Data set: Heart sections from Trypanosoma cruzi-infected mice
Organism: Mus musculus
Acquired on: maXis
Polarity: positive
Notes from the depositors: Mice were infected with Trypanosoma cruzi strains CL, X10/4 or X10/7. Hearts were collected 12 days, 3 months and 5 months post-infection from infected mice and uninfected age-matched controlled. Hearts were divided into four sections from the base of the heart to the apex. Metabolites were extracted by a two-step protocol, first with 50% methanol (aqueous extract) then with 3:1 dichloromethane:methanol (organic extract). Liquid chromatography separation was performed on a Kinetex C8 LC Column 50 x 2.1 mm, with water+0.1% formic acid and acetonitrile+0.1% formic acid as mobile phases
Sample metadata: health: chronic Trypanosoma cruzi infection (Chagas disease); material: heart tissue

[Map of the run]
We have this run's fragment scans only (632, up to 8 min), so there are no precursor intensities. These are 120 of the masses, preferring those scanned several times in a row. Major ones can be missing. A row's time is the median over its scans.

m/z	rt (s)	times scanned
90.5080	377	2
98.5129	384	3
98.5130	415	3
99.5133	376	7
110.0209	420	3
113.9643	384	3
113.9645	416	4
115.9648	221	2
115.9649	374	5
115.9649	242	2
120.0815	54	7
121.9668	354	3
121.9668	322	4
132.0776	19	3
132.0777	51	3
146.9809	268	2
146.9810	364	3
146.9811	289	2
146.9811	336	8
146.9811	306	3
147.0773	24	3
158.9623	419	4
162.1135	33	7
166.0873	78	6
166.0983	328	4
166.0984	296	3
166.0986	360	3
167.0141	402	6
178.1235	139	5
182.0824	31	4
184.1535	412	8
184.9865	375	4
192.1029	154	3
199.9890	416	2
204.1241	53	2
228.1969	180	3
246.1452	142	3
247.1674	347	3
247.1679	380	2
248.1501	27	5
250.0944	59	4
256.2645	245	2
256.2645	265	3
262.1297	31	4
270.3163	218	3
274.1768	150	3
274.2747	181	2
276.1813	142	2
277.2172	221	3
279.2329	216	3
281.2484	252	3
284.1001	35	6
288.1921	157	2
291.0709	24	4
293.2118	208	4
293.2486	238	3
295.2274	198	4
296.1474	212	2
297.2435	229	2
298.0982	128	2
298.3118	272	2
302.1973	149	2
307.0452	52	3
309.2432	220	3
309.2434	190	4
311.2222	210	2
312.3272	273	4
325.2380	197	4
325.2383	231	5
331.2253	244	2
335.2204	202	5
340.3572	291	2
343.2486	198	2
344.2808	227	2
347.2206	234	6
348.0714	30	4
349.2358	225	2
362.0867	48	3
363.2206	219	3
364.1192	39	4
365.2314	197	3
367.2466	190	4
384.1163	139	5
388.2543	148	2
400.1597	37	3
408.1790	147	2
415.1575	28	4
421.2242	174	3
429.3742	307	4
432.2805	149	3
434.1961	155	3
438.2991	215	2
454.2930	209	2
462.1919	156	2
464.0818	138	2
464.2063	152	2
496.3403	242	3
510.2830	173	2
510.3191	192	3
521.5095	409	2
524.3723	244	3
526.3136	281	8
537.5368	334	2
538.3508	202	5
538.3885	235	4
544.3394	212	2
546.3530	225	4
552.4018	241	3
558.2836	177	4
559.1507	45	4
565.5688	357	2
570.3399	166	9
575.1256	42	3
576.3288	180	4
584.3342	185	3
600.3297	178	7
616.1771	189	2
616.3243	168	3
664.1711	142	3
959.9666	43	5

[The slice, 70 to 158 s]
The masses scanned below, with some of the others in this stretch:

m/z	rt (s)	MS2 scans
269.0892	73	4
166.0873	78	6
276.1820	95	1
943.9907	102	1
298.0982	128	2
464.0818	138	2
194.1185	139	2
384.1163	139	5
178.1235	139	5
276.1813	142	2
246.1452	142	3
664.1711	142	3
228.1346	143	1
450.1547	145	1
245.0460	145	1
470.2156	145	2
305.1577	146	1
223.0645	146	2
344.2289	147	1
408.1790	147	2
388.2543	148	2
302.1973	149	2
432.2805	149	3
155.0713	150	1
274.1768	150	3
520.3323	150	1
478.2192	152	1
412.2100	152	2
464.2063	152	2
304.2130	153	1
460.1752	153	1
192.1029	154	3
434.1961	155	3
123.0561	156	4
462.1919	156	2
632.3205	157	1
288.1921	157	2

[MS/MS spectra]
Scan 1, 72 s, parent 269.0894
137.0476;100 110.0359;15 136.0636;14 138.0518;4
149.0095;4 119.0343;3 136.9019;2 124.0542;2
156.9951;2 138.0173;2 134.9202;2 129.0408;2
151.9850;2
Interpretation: [M+H]+ of C10H12N4O5, probably Inosine, O=c1nc[nH]c2c1ncn2C1OC(CO)C(O)C1O. Confidence 0.85. Class: Purine nucleosides.
Structure candidates for C10H12N4O5 [M+H]+, most likely first: Inosine, O=c1nc[nH]c2c1ncn2C1OC(CO)C(O)C1O 85%; other 15%
Peak assignments: 137.0476 C5H5N4O+ (piece *n1cnc2c(=O)nc[nH]c21); 110.0359 C4H4N3O+

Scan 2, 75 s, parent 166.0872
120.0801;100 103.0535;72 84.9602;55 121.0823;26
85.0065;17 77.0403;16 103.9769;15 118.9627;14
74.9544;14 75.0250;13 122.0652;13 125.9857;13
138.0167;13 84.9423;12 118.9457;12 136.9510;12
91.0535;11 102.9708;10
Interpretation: Tentative composition C9H12NO2+. This scan alone may not settle the call. Much of the strong signal is not assigned to this ion.

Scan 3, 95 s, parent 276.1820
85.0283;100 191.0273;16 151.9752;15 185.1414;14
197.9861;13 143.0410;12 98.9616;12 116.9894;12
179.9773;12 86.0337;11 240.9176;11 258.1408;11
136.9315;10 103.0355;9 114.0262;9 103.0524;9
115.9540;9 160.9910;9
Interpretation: Tentative composition C13H26NO5+. This scan alone may not settle the call. Much of the strong signal is not assigned to this ion.

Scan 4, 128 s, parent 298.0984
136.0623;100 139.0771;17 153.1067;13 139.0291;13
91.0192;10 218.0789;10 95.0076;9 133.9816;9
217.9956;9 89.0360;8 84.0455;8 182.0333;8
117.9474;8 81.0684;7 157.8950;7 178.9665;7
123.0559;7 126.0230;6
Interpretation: Tentatively 5'-methylthioadenosine, CSCC1OC(n2cnc3c(N)ncnc32)C(O)C1O (C11H15N5O3S, [M+H]+). This scan alone may not settle the call. Confidence 0.53.
Structure candidates for C11H15N5O3S [M+H]+, most likely first: 5'-methylthioadenosine, CSCC1OC(n2cnc3c(N)ncnc32)C(O)C1O 53%; CC1(n2cnc3c(N)ncnc32)OC(CO)C(O)C1S 3%; CSC1C(O)C(CO)OC1n1cnc2c(N)ncnc21 3%; other 41%
Peak assignments: 182.0333 C5H4N5O3+; 139.0771 C8H11O2+; 136.0623 C5H6N5+; 126.0230 C2H8NO3S+; 123.0559 C6H7N2O+; 89.0360 C2H5N2O2+; 84.0455 C4H6NO+

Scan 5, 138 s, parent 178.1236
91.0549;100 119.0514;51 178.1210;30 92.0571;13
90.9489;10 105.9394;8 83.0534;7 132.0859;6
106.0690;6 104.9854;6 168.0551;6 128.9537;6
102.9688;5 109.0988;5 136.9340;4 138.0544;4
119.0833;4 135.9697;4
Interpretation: Ion formula C11H16NO+; adduct and structure open. This scan alone may not settle the call. Confidence 0.96.
Peak assignments: 119.0514 C8H7O+; 91.0549 C7H7+

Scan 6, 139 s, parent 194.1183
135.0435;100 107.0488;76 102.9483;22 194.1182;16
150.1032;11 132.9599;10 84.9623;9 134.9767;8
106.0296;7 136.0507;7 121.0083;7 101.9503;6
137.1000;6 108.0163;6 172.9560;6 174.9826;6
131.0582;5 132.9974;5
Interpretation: Ion formula C11H16NO2+; adduct and structure open.

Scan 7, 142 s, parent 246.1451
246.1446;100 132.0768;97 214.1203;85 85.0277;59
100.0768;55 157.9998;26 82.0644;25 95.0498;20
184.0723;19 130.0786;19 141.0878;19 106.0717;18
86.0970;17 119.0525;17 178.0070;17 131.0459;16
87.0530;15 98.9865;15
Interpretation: Losses from the precursor: CH4O to 214.1203. Fragments with one fitting formula: 86.0970 C5H12N+. Ranked ion formulas (unconfirmed): C10H20N3O4+ 0.17.

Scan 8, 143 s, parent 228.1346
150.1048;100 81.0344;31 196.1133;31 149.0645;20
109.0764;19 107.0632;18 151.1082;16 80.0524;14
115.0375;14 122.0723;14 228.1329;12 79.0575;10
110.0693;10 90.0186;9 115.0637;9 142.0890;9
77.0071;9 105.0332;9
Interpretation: Tentative composition C10H18N3O3+. This scan alone may not settle the call.

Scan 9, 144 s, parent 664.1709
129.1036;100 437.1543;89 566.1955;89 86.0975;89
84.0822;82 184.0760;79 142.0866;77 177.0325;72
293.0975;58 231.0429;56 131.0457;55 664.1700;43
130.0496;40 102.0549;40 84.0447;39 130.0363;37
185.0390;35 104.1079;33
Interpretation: Losses from the precursor: H3PO4 to 566.1955. Fragments with one fitting formula: 104.1079 C5H14NO+, 102.0549 C4H8NO2+, 86.0975 C5H12N+, 84.0822 C5H10N+. Often a marker: 104.1079 (choline), 84.0822 (lysine or pipecolate immonium); isomers are possible.

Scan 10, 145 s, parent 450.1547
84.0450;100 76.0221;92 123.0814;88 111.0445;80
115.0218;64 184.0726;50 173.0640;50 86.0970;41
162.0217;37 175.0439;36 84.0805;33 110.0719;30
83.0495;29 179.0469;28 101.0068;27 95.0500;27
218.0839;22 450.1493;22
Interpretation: Fragments with one fitting formula: 86.0970 C5H12N+, 84.0805 C5H10N+, 84.0450 C4H6NO+. Often a marker: 84.0805 (lysine or pipecolate immonium), 84.0450 (glutamate or glutamine fragment); isomers are possible. Ranked ion formulas (unconfirmed): C20H29NNaO7S+ 0.08.

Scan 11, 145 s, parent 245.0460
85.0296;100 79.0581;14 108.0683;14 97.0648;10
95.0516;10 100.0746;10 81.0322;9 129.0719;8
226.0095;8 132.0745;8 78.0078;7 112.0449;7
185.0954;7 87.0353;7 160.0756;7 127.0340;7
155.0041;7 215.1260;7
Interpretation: Not annotated.

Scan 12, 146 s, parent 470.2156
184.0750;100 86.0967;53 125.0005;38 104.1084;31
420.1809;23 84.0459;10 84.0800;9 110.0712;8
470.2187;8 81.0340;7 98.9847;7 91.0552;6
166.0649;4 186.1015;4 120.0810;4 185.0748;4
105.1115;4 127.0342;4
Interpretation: Tentatively the lipid PC 11:1;O2 (C19H36NO10P, [M+H]+). Confidence 0.61.
Peak assignments: 470.2187 C19H37NO10P+ precursor; 420.1809 C18H31NO8P+; 184.0750 C5H15NO4P+; 125.0005 C2H6O4P+; 104.1084 C5H14NO+; 98.9847 H4O4P+; 91.0552 C7H7+; 86.0967 C5H12N+; 84.0800 C5H10N+; 84.0459 C4H6NO+; 81.0340 C5H5O+

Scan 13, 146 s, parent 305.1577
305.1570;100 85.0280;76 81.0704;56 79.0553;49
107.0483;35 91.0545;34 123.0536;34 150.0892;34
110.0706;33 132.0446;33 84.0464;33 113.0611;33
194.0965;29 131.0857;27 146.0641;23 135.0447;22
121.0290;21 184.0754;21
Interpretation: Fragments with one fitting formula: 84.0464 C4H6NO+, 81.0704 C6H9+, 79.0553 C6H7+. Often a marker: 84.0464 (glutamate or glutamine fragment); isomers are possible.

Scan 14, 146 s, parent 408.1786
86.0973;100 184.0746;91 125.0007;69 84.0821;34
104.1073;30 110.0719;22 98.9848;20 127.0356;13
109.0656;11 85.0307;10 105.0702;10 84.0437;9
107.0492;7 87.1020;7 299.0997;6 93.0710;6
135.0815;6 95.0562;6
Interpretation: Tentative composition C17H31NO8P+. Confidence 0.70.
Peak assignments: 184.0746 C5H15NO4P+; 135.0815 C9H11O+; 125.0007 C2H6O4P+; 109.0656 C7H9O+; 107.0492 C7H7O+; 105.0702 C8H9+; 104.1073 C5H14NO+; 98.9848 H4O4P+; 93.0710 C7H9+; 86.0973 C5H12N+; 84.0821 C5H10N+; 84.0437 C4H6NO+

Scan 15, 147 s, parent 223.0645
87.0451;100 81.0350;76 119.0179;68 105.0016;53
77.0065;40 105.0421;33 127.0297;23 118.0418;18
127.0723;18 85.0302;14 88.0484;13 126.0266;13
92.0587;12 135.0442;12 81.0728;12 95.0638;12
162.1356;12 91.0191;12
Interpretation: Losses from the precursor: C6H10O4 to 77.0065. Fragments with one fitting formula: 87.0451 C4H7O2+, 85.0302 C4H5O2+, 81.0350 C5H5O+.

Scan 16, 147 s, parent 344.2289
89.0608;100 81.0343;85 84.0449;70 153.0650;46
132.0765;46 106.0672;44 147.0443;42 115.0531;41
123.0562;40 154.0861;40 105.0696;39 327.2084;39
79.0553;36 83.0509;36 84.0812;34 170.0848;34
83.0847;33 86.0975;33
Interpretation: Tentative composition C14H34NO8+. This scan alone may not settle the call. Confidence 0.85.
Peak assignments: 154.0861 C8H12NO2+; 147.0443 C9H7O2+; 105.0696 C8H9+; 89.0608 C4H9O2+; 83.0847 C6H11+; 83.0509 C5H7O+; 81.0343 C5H5O+; 79.0553 C6H7+

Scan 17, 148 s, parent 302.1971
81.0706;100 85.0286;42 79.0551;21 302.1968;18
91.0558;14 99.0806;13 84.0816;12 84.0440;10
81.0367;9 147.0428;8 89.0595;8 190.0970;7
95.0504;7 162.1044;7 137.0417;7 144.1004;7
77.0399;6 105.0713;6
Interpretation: Ion C15H28NO5+, likely [M+H]+ of C15H27NO5; structure open. This scan alone may not settle the call. Confidence 0.75.
Peak assignments: 302.1968 C15H28NO5+ precursor; 105.0713 C8H9+; 99.0806 C6H11O+; 95.0504 C6H7O+; 91.0558 C7H7+; 89.0595 C4H9O2+; 85.0286 C4H5O2+; 84.0816 C5H10N+; 84.0440 C4H6NO+; 81.0706 C6H9+; 79.0551 C6H7+; 77.0399 C6H5+

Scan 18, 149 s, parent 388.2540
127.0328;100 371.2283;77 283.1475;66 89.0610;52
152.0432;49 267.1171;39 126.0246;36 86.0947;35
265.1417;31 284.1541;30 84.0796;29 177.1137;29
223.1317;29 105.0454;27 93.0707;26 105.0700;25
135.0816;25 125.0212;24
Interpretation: Tentative composition C16H38NO9+. This scan alone may not settle the call. Much of the strong signal is not assigned to this ion.

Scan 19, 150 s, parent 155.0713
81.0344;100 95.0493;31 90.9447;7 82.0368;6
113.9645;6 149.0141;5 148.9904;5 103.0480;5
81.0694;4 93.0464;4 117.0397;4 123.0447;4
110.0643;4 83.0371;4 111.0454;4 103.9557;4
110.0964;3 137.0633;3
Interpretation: Ion formula C8H11O3+; adduct and structure open. This scan alone may not settle the call. Confidence 0.97.
Structure candidates for C8H10O3 [M+H]+, most likely first: methyl 3-(furan-2-yl)propanoate, COC(=O)CCc1ccco1 15%; other 85%
Peak assignments: 123.0447 C7H7O2+; 95.0493 C6H7O+; 81.0694 C6H9+; 81.0344 C5H5O+

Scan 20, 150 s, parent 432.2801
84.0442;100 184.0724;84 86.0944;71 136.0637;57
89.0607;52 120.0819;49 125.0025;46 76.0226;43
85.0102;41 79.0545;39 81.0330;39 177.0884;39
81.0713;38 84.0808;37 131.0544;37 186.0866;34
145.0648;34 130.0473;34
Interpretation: Fragments with one fitting formula: 120.0819 C8H10N+, 89.0607 C4H9O2+, 84.0808 C5H10N+, 81.0713 C6H9+. Often a marker: 120.0819 (phenylalanine immonium), 89.0607 (polyethylene glycol unit), 84.0808 (lysine or pipecolate immonium); isomers are possible.

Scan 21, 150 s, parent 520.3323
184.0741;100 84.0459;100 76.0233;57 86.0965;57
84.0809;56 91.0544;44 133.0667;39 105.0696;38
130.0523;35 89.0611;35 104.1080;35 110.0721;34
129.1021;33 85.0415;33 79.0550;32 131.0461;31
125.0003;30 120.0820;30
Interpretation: Fragments with one fitting formula: 120.0820 C8H10N+, 104.1080 C5H14NO+, 89.0611 C4H9O2+, 86.0965 C5H12N+, 85.0415 C3H5N2O+, 84.0809 C5H10N+, 84.0459 C4H6NO+, 79.0550 C6H7+. Often a marker: 120.0820 (phenylalanine immonium), 104.1080 (choline), 89.0611 (polyethylene glycol unit); isomers are possible.

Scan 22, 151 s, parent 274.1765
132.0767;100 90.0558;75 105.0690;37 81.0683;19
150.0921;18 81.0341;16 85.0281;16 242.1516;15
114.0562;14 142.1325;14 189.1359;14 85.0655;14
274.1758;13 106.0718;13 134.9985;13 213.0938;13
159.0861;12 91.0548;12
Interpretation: Tentative composition C12H24N3O4+. Confidence 0.81. Class: Carboxylic acids and derivatives. This scan alone may not settle the call.
Peak assignments: 274.1758 C12H24N3O4+ precursor; 242.1516 C11H20N3O3+; 150.0921 C9H12NO+; 132.0767 C4H10N3O2+; 114.0562 C5H8NO2+; 91.0548 C7H7+; 90.0558 C3H8NO2+; 85.0655 C5H9O+; 85.0281 C4H5O2+; 81.0341 C5H5O+

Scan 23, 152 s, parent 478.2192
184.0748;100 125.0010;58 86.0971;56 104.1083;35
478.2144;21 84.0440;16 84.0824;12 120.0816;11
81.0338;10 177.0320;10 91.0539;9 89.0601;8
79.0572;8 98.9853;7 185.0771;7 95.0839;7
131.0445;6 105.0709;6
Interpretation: Fragments with one fitting formula: 120.0816 C8H10N+, 105.0709 C8H9+, 104.1083 C5H14NO+, 89.0601 C4H9O2+, 86.0971 C5H12N+, 84.0824 C5H10N+. Often a marker: 104.1083 (choline); isomers are possible.

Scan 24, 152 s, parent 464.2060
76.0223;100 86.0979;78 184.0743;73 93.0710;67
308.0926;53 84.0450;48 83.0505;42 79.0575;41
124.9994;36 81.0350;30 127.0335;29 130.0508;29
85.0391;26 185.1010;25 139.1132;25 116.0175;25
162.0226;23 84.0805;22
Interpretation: Fragments with one fitting formula: 130.0508 C5H8NO3+, 93.0710 C7H9+, 86.0979 C5H12N+, 85.0391 C3H5N2O+, 84.0805 C5H10N+, 84.0450 C4H6NO+, 81.0350 C5H5O+. Often a marker: 84.0805 (lysine or pipecolate immonium), 84.0450 (glutamate or glutamine fragment); isomers are possible. Ranked ion formulas (unconfirmed): C19H34N3O8S+ 0.10.

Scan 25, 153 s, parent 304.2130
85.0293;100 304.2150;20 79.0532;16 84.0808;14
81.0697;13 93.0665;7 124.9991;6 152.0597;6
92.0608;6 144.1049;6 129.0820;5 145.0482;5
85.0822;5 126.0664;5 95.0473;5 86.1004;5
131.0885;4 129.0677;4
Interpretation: Tentatively the lipid CAR 8:0;O (C15H29NO5, [M+H]+). Confidence 0.58.
Peak assignments: 304.2150 C15H30NO5+ precursor; 85.0293 C4H5O2+; 84.0808 C5H10N+; 81.0697 C6H9+

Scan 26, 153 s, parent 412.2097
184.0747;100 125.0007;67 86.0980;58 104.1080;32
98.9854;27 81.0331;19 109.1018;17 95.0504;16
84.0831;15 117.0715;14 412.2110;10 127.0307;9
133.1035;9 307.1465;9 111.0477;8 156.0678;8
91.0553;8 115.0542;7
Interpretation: Tentatively the lipid LPC 9:1;O (C17H34NO8P, [M+H]+). Confidence 0.82.
Peak assignments: 412.2110 C17H35NO8P+ precursor; 184.0747 C5H15NO4P+; 156.0678 C7H10NO3+; 133.1035 C10H13+; 125.0007 C2H6O4P+; 117.0715 C9H9+; 115.0542 C9H7+; 109.1018 C8H13+; 104.1080 C5H14NO+; 98.9854 H4O4P+; 95.0504 C6H7O+; 91.0553 C7H7+; 86.0980 C5H12N+; 81.0331 C5H5O+

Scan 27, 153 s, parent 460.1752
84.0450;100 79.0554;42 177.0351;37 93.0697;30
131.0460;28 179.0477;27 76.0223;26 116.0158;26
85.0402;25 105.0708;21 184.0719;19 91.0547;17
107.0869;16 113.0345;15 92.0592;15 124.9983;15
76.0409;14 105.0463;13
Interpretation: Tentative composition C19H30N3O8S+. Confidence 0.61.
Structure candidates for C19H29N3O8S [M+H]+, most likely first: CCC=CC=CC(CC(=O)O)SCC(NC(=O)CCC(N)C(=O)O)C(=O)NCC(=O)O (in silico) 10%; other 90%
Peak assignments: 184.0719 C7H10N3O3+; 179.0477 C8H7N2O3+; 131.0460 C4H7N2O3+; 124.9983 C4HN2O3+; 113.0345 C4H5N2O2+; 107.0869 C8H11+; 105.0708 C8H9+; 105.0463 C6H5N2+; 93.0697 C7H9+; 91.0547 C7H7+; 85.0402 C3H5N2O+; 84.0450 C4H6NO+; 79.0554 C6H7+; 76.0409 C2H6NO2+; 76.0223 C2H6NS+

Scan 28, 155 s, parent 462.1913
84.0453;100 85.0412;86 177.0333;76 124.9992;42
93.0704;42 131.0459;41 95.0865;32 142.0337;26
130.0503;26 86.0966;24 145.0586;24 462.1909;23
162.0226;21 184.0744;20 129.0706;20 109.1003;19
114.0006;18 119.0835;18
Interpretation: Ion C19H32N3O8S+, likely [M+H]+ of C19H31N3O8S; structure open. Confidence 0.76. Class: Carboxylic acids and derivatives.
Peak assignments: 462.1909 C19H32N3O8S+ precursor; 162.0226 C5H8NO3S+; 142.0337 C6H8NOS+; 131.0459 C4H7N2O3+; 130.0503 C5H8NO3+; 129.0706 C10H9+; 124.9992 C4HN2O3+; 119.0835 C4H11N2O2+; 114.0006 C4H4NOS+; 95.0865 C7H11+; 93.0704 C7H9+; 86.0966 C5H12N+; 85.0412 C3H5N2O+; 84.0453 C4H6NO+

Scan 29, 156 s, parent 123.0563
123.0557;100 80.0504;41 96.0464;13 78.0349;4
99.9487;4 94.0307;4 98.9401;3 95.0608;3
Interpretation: [M+H]+ of C6H6N2O; probably Nicotinamide, NC(=O)c1cccnc1 or a near isomer. Confidence 0.72. Class: Pyridines and derivatives.
Structure candidates for C6H6N2O [M+H]+, most likely first: Nicotinamide, NC(=O)c1cccnc1 46%; other 54%
Peak assignments: 123.0557 C6H7N2O+ precursor; 96.0464 C5H6NO+; 95.0608 C5H7N2+; 94.0307 C5H4NO+; 80.0504 C5H6N+; 78.0349 C5H4N+

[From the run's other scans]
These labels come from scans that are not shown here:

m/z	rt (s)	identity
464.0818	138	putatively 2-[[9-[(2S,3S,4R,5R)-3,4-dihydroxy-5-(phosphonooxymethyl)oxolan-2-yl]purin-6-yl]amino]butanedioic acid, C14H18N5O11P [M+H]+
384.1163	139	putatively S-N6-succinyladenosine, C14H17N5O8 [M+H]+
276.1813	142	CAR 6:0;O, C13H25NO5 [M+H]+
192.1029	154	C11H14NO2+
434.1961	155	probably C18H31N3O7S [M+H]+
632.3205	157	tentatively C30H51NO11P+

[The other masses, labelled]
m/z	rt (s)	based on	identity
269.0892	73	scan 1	likely Inosine, C10H12N4O5 [M+H]+
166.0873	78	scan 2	tentatively C9H12NO2+ (the spectrum may be mixed)
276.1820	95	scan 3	tentatively C13H26NO5+ (the spectrum may be mixed)
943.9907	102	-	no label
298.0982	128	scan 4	tentatively 5'-methylthioadenosine, C11H15N5O3S [M+H]+
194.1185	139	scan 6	probably C11H16NO2+
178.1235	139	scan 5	probably C11H16NO+
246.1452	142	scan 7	no label
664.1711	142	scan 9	no label
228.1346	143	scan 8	tentatively C10H18N3O3+
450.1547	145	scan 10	no label
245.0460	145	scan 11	no label
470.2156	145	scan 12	tentatively PC 11:1;O2, C19H36NO10P [M+H]+
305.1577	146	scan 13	no label
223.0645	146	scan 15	no label
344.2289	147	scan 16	tentatively C14H34NO8+
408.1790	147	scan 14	tentatively C17H31NO8P+
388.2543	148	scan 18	tentatively C16H38NO9+ (the spectrum may be mixed)
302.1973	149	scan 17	probably C15H27NO5 [M+H]+
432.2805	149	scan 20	no label
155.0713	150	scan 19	probably C8H11O3+
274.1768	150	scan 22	tentatively C12H24N3O4+
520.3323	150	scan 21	no label
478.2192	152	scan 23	no label
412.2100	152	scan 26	tentatively LPC 9:1;O, C17H34NO8P [M+H]+
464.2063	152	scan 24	no label
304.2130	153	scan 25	tentatively CAR 8:0;O, C15H29NO5 [M+H]+
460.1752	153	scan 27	tentatively C19H30N3O8S+
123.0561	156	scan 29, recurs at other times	likely Nicotinamide or an isomer, C6H6N2O [M+H]+ (perhaps background, or a peak's tail)
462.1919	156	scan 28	probably C19H31N3O8S [M+H]+
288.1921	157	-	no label